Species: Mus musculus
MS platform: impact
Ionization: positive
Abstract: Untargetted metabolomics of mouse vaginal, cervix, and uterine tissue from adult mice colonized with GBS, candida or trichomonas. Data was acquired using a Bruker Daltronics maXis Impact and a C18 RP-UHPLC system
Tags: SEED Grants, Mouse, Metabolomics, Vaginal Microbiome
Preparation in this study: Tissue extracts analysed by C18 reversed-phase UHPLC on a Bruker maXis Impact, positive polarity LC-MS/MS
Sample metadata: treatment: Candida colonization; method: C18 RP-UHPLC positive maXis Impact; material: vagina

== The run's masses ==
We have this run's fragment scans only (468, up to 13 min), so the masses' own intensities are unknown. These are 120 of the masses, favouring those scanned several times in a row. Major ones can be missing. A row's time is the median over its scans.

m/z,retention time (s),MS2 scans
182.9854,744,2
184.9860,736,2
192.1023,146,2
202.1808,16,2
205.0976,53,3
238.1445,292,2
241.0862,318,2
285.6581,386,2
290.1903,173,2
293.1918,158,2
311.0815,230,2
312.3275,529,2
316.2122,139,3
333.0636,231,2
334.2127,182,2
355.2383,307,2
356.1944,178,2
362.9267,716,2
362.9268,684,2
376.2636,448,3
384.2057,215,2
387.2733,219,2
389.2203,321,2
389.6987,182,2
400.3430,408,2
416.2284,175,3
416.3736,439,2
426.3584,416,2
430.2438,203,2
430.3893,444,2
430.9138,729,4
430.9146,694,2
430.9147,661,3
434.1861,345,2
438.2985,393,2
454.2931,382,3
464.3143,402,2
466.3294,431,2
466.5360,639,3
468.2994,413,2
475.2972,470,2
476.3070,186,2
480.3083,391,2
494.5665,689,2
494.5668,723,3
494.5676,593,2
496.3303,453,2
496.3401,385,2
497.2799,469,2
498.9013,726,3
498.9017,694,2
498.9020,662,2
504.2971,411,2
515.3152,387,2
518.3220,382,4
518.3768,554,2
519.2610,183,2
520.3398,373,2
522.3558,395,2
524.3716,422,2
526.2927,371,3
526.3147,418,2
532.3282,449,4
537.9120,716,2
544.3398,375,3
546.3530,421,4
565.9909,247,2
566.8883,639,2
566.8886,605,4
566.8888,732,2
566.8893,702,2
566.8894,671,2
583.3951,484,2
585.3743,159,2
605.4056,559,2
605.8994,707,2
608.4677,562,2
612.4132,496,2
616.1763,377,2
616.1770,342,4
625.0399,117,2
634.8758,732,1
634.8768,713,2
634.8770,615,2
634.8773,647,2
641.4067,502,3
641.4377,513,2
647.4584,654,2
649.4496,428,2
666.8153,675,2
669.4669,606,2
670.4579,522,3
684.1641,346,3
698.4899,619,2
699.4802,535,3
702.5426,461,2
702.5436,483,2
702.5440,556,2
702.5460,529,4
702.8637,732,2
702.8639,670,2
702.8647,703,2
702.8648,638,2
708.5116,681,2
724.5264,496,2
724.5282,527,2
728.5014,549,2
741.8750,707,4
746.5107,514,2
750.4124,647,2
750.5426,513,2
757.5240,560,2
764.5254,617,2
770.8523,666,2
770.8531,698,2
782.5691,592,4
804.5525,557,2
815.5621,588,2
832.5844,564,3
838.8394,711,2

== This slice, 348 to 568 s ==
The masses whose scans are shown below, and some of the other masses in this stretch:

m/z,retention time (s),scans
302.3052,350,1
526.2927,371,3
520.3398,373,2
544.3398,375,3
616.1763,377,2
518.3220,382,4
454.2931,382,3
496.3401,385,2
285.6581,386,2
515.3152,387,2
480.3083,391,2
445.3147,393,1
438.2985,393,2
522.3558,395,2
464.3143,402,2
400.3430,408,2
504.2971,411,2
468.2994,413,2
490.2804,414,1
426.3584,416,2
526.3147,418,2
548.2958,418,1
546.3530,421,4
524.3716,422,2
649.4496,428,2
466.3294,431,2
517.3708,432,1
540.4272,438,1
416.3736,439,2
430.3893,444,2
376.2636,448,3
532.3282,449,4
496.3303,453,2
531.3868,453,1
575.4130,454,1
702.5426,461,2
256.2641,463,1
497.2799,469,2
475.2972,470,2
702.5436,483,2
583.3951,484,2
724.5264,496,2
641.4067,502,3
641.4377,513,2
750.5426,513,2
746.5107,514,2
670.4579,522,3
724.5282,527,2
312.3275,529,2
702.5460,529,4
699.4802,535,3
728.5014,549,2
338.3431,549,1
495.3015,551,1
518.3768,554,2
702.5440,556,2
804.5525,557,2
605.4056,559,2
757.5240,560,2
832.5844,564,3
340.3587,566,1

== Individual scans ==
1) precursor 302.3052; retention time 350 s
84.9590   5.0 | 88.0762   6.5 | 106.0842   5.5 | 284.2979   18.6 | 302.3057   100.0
Likely formula C18H39NO2 ([M+H]+, ion C18H40NO2+).

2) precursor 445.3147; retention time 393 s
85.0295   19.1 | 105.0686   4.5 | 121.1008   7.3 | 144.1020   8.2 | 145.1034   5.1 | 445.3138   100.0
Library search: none. No formula scored well. Small ions: 121.1008 C9H13+, 85.0295 C4H5O2+.

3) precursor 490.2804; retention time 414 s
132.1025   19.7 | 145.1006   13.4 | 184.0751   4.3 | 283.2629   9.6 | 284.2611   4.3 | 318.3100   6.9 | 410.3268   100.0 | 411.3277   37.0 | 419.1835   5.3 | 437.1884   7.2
Likely formula C22H45NO7S ([M+Na]+, ion C22H45NNaO7S+).
Peaks:
  410.3268 = C22H45NNaO4+ (SO3 lost)
  283.2629 = C18H35O2+
  184.0751 = C12H10NO+
  145.1006 = C11H13+
  132.1025 = C6H14NO2+
Possible structures for C22H45NO7S [M+Na]+ (probability):
  CCCCCCCCCCCCCCCC(=O)OCCN(CCO)CCOS(=O)(=O)O (in silico), p=0.20
  other, p=0.80

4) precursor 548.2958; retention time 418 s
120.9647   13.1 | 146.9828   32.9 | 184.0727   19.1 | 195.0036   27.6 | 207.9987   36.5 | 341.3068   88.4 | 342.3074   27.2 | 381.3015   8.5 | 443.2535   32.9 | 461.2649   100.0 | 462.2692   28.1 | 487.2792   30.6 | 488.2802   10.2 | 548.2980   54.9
Tentatively the lipid LPS 18:0 (C24H48NO9P, [M+Na]+).
Peaks:
  548.2980 = C24H48NNaO9P+ (precursor)
  487.2792 = C23H45NaO7P+ (CH3NO2 lost)
  381.3015 = C23H41O4+
  341.3068 = C21H41O3+
  207.9987 = C3H8NNaO6P+
  195.0036 = C3H9NaO6P+
  146.9828 = C2H5NaO4P+

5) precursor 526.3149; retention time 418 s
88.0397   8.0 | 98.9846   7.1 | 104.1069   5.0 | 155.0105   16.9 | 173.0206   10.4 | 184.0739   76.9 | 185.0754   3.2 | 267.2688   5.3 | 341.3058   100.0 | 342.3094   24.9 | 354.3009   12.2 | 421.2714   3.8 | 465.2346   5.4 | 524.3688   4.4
Comes out with scan 4, and the two masses fit one molecule, C24H48NO9P, as [M+Na]+ there and [M+H]+ here. Tentatively the lipid LPS 18:0 (C24H48NO9P, [M+H]+).
Peaks:
  354.3009 = C21H40NO3+
  341.3058 = C21H41O3+
  267.2688 = C18H35O+
  184.0739 = C5H15NO4P+
  173.0206 = C3H10O6P+
  155.0105 = C3H8O5P+
  104.1069 = C5H14NO+
  98.9846 = H4O4P+
  88.0397 = C3H6NO2+

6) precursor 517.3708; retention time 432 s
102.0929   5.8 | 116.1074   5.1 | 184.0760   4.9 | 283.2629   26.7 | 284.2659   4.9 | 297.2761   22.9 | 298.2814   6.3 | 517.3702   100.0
Ion formula probably C26H54NaO8+. Another ion of the same compound would help confirm this.

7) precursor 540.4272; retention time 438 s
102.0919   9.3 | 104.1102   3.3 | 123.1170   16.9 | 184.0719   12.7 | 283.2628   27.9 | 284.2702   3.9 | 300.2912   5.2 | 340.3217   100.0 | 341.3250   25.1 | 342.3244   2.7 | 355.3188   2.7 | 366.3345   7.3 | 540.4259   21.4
Likely formula C31H57NO6 ([M+H]+, ion C31H58NO6+). Class: Fatty Acyls.
Peaks:
  540.4259 = C31H58NO6+ (precursor)
  340.3217 = C21H42NO2+
  300.2912 = C18H38NO2+
  283.2628 = C18H35O2+
  123.1170 = C9H15+
  102.0919 = C5H12NO+
Possible structures for C31H57NO6 [M+H]+ (probability):
  CCCCCCCCCCCCCCCC(=O)OCCN1C(C)(C)CC(OC(=O)CCC(=O)O)CC1(C)C (in silico), p=0.23
  other, p=0.77

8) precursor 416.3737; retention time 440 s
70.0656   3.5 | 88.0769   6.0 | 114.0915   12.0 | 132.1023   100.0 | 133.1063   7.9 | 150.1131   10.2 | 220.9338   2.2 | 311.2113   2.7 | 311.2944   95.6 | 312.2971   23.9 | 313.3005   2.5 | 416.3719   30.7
[M+H]+ of C24H49NO4; a weak lead is CCCCCCCCCCCCCCCCCC(=O)OCCN(CCO)CCO or something close to it.
Peaks:
  416.3719 = C24H50NO4+ (precursor)
  311.2944 = C20H39O2+
  150.1131 = C6H16NO3+
  132.1023 = C6H14NO2+
  114.0915 = C6H12NO+

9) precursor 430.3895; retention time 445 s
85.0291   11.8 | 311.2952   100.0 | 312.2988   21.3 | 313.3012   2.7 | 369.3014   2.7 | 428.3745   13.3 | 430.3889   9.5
Ion formula probably C25H52NO4+.
Peaks:
  430.3889 = C25H52NO4+ (precursor)
  311.2952 = C20H39O2+
  85.0291 = C4H5O2+
Possible structures for C25H52NO4 [M]+ (probability):
  bis(2-hydroxyethyl)-methyl-(2-octadecanoyloxyethyl)azanium, CCCCCCCCCCCCCCCCCC(=O)OCC[N+](C)(CCO)CCO, p=0.21
  other, p=0.79

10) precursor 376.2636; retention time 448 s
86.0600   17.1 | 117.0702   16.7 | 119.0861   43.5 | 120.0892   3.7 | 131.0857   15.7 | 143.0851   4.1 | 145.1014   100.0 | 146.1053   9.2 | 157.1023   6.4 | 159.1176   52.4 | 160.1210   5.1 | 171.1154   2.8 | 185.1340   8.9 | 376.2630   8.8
Ion formula probably C26H34NO+.
Peaks:
  376.2630 = C26H34NO+ (precursor)
  159.1176 = C12H15+
  157.1023 = C12H13+
  145.1014 = C11H13+
  143.0851 = C11H11+
  131.0857 = C10H11+
  119.0861 = C9H11+
  117.0702 = C9H9+
  86.0600 = C4H8NO+

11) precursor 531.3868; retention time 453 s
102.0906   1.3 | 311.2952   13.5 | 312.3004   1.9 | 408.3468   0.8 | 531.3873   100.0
Likely formula C27H56O8 ([M+Na]+, ion C27H56NaO8+). Class: Organooxygen compounds. Another ion of the same compound would help confirm this.
Peaks:
  531.3873 = C27H56NaO8+ (precursor)
  311.2952 = C20H39O2+

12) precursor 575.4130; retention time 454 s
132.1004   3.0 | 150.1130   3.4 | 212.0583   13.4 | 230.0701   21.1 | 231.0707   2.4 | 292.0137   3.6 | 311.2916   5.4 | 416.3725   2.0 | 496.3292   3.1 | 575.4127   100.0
Ion formula probably C29H60NaO9+. Another ion of the same compound would help confirm this.

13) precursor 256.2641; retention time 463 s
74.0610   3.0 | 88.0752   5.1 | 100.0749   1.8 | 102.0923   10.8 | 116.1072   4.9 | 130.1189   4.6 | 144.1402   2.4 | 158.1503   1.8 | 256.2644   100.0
Likely formula C16H33NO ([M+H]+, ion C16H34NO+).
Peaks:
  256.2644 = C16H34NO+ (precursor)
  116.1072 = C6H14NO+
  102.0923 = C5H12NO+
  100.0749 = C5H10NO+
  88.0752 = C4H10NO+
  74.0610 = C3H8NO+
Possible structures for C16H33NO [M+H]+ (probability):
  Palmitamide, CCCCCCCCCCCCCCCC(N)=O, p=0.10
  N,N-dimethyltetradecanamide, CCCCCCCCCCCCCC(=O)N(C)C, p=0.05
  N-methylpentadecanamide, CCCCCCCCCCCCCCC(=O)NC, p=0.04
  other, p=0.81

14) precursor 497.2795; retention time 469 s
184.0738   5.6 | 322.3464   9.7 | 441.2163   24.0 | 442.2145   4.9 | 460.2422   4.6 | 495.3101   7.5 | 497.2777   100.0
[M+H]+ of C24H40N4O5S; best candidate, uncertain: Cc1c(C)c(S(=O)(=O)NC(N)=NCCCC(N)C(=O)OC(C)(C)C)c(C)c2c1OC(C)(C)CC2. A better scan would help confirm this.
Peaks:
  497.2777 = C24H41N4O5S+ (precursor)
  441.2163 = C20H33N4O5S+ (C4H8 lost)
Possible structures for C24H40N4O5S [M+H]+ (probability):
  Cc1c(C)c(S(=O)(=O)NC(N)=NCCCC(N)C(=O)OC(C)(C)C)c(C)c2c1OC(C)(C)CC2, p=0.53
  other, p=0.47

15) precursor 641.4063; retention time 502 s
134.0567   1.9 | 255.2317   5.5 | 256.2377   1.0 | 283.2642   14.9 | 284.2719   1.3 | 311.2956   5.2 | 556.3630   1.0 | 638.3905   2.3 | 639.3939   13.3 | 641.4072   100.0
Ion formula probably C36H58NaO8+. A better scan would help confirm this.
Peaks:
  641.4072 = C36H58NaO8+ (precursor)
  311.2956 = C20H39O2+
  283.2642 = C18H35O2+
  255.2317 = C16H31O2+

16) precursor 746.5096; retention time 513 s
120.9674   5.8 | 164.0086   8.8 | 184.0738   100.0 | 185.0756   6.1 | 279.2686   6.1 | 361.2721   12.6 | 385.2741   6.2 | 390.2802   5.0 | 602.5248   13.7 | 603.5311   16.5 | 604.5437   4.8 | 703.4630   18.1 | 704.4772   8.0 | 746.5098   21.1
Ion formula probably C41H74NNaO7P+.
Peaks:
  746.5098 = C41H74NNaO7P+ (precursor)
  604.5437 = C40H71NNaO+
  603.5311 = C37H72NaO4+
  390.2802 = C27H36NO+
  279.2686 = C19H35O+
  164.0086 = C2H8NNaO4P+

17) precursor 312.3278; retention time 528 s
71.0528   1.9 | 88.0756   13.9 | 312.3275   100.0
Likely formula C20H41NO ([M+H]+, ion C20H42NO+).
Peaks:
  312.3275 = C20H42NO+ (precursor)
  88.0756 = C4H10NO+
Possible structures for C20H41NO [M+H]+ (probability):
  N-hexadecylbutanamide, CCCCCCCCCCCCCCCCNC(=O)CCC, p=0.46
  other, p=0.54

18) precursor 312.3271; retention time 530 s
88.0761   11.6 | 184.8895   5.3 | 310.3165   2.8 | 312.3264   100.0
The ion is C20H42NO+. A better scan would help confirm this.
Peaks:
  312.3264 = C20H42NO+ (precursor)
  88.0761 = C4H10NO+

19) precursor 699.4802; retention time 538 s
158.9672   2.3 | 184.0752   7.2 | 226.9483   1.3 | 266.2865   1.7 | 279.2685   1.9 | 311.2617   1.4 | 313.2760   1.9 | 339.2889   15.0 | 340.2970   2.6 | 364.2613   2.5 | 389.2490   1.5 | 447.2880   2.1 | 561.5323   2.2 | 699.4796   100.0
Ion formula probably C38H69NO8P+. The selected precursor is its M+1 isotope peak.

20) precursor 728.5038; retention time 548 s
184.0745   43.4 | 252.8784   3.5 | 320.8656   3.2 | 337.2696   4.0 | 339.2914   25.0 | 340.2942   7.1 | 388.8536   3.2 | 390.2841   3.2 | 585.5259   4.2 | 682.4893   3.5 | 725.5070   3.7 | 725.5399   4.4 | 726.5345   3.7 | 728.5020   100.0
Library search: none. No formula scored well.

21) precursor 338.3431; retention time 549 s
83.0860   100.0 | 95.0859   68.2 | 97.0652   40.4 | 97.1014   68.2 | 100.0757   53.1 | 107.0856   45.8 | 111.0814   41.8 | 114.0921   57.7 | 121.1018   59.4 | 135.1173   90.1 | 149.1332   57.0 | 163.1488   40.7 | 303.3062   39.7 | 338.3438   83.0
Likely formula C22H43NO ([M+H]+, ion C22H44NO+).
Peaks:
  338.3438 = C22H44NO+ (precursor)
  303.3062 = C22H39+ (H2O + NH3 lost)
  163.1488 = C12H19+
  149.1332 = C11H17+
  135.1173 = C10H15+
  121.1018 = C9H13+
  114.0921 = C6H12NO+
  111.0814 = C7H11O+
  107.0856 = C8H11+
  100.0757 = C5H10NO+
  97.1014 = C7H13+
  97.0652 = C6H9O+
  95.0859 = C7H11+
  83.0860 = C6H11+

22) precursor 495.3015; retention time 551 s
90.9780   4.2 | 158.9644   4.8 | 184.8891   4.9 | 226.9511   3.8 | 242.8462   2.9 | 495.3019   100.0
The ion is C29H45NaO3P+. Another ion of the same compound would help confirm this.

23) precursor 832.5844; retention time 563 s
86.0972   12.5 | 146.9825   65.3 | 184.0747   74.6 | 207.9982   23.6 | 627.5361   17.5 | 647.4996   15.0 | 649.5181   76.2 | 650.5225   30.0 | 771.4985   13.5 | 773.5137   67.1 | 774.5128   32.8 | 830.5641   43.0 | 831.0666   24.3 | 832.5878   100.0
Ion formula probably C46H84NNaO8P+. Class: Glycerophospholipids.
Peaks:
  832.5878 = C46H84NNaO8P+ (precursor)
  773.5137 = C43H75NaO8P+ (C3H9N lost)
  207.9982 = C3H8NNaO6P+
  146.9825 = C2H5NaO4P+
  86.0972 = C5H12N+

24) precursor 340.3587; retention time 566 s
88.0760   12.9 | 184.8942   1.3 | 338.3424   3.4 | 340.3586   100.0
The ion is C22H46NO+. A better scan would help confirm this.
Peaks:
  340.3586 = C22H46NO+ (precursor)
  88.0760 = C4H10NO+
Possible structures for C22H45NO [M+H]+ (probability):
  Docosanamide, CCCCCCCCCCCCCCCCCCCCCC(N)=O, p=0.19
  4-octadecylmorpholine, CCCCCCCCCCCCCCCCCCN1CCOCC1, p=0.03
  4-(16-methylheptadecyl)morpholine, CC(C)CCCCCCCCCCCCCCCN1CCOCC1, p=0.03
  other, p=0.75

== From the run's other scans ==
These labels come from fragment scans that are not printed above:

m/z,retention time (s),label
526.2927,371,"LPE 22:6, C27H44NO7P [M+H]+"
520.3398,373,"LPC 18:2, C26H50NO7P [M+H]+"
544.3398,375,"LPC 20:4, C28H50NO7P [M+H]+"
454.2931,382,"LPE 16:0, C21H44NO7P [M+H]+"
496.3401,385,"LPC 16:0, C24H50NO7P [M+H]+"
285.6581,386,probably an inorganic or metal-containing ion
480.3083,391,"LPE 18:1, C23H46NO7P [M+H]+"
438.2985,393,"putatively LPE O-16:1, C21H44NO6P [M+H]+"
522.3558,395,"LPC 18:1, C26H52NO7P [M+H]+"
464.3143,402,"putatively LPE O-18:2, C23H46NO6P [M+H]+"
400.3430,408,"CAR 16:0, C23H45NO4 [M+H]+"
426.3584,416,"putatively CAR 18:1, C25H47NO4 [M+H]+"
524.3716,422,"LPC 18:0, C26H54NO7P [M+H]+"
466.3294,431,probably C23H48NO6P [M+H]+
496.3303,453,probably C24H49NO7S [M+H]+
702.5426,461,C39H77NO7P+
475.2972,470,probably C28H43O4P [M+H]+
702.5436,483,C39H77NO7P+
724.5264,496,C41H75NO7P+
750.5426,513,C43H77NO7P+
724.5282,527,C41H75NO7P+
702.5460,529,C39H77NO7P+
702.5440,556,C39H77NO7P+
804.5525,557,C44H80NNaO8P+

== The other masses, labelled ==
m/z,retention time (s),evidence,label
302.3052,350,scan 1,probably C18H39NO2 [M+H]+
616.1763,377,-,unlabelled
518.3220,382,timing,probably [M+Na]+ of the molecule that gives 496.3401 (LPC 16:0)
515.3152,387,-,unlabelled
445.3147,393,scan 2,unlabelled
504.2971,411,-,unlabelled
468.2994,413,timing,probably [M+H]+ of the molecule that gives 490.2804 (C22H45NO7S)
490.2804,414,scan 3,probably C22H45NO7S [M+Na]+
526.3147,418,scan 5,"tentatively LPS 18:0, C24H48NO9P [M+H]+"
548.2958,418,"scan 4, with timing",probably [M+Na]+ of the molecule that gives 526.3147 (tentatively LPS 18:0)
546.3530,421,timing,probably [M+Na]+ of the molecule that gives 524.3716 (LPC 18:0)
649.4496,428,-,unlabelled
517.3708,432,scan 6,tentatively C26H54NaO8+
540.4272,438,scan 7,probably C31H57NO6 [M+H]+
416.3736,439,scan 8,"tentatively CCCCCCCCCCCCCCCCCC(=O)OCCN(CCO)CCO or an isomer, C24H49NO4 [M+H]+, usually a lab contaminant"
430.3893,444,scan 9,tentatively C25H52NO4+
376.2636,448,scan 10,tentatively C26H34NO+
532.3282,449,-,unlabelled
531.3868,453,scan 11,probably C27H56O8 [M+Na]+
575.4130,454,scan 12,tentatively C29H60NaO9+
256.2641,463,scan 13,probably C16H33NO [M+H]+
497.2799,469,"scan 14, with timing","tentatively Cc1c(C)c(S(=O)(=O)NC(N)=NCCCC(N)C(=O)OC(C)(C)C)c(C)c2c1OC(C)(C)CC2, C24H40N4O5S [M+H]+, though it may just be [M+Na]+ of the molecule that gives 475.2972 (C28H43O4P)"
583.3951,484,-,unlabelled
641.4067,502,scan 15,tentatively C36H58NaO8+
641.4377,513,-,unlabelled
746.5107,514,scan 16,tentatively C41H74NNaO7P+
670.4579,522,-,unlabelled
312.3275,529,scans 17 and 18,probably C20H41NO [M+H]+
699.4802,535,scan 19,perhaps an isotope peak of C38H69NO8P+
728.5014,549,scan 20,unlabelled
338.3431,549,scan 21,probably C22H43NO [M+H]+
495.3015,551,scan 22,probably C29H45NaO3P+
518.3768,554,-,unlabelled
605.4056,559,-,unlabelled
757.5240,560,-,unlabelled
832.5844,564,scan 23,tentatively C46H84NNaO8P+
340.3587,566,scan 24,probably C22H46NO+

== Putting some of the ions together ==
- At 385 s, 2 masses probably come from one molecule, LPC 16:0 (C24H50NO7P): 496.3401 [M+H]+ and 518.3220 [M+Na]+.
- At 414 s, 2 masses probably come from one molecule, C22H45NO7S: 490.2804 [M+Na]+ and 468.2994 [M+H]+.
- At 418 s, 2 masses probably come from one molecule, tentatively LPS 18:0 (C24H48NO9P): 526.3147 [M+H]+ and 548.2958 [M+Na]+.
- At 422 s, 2 masses probably come from one molecule, LPC 18:0 (C26H54NO7P): 524.3716 [M+H]+ and 546.3530 [M+Na]+.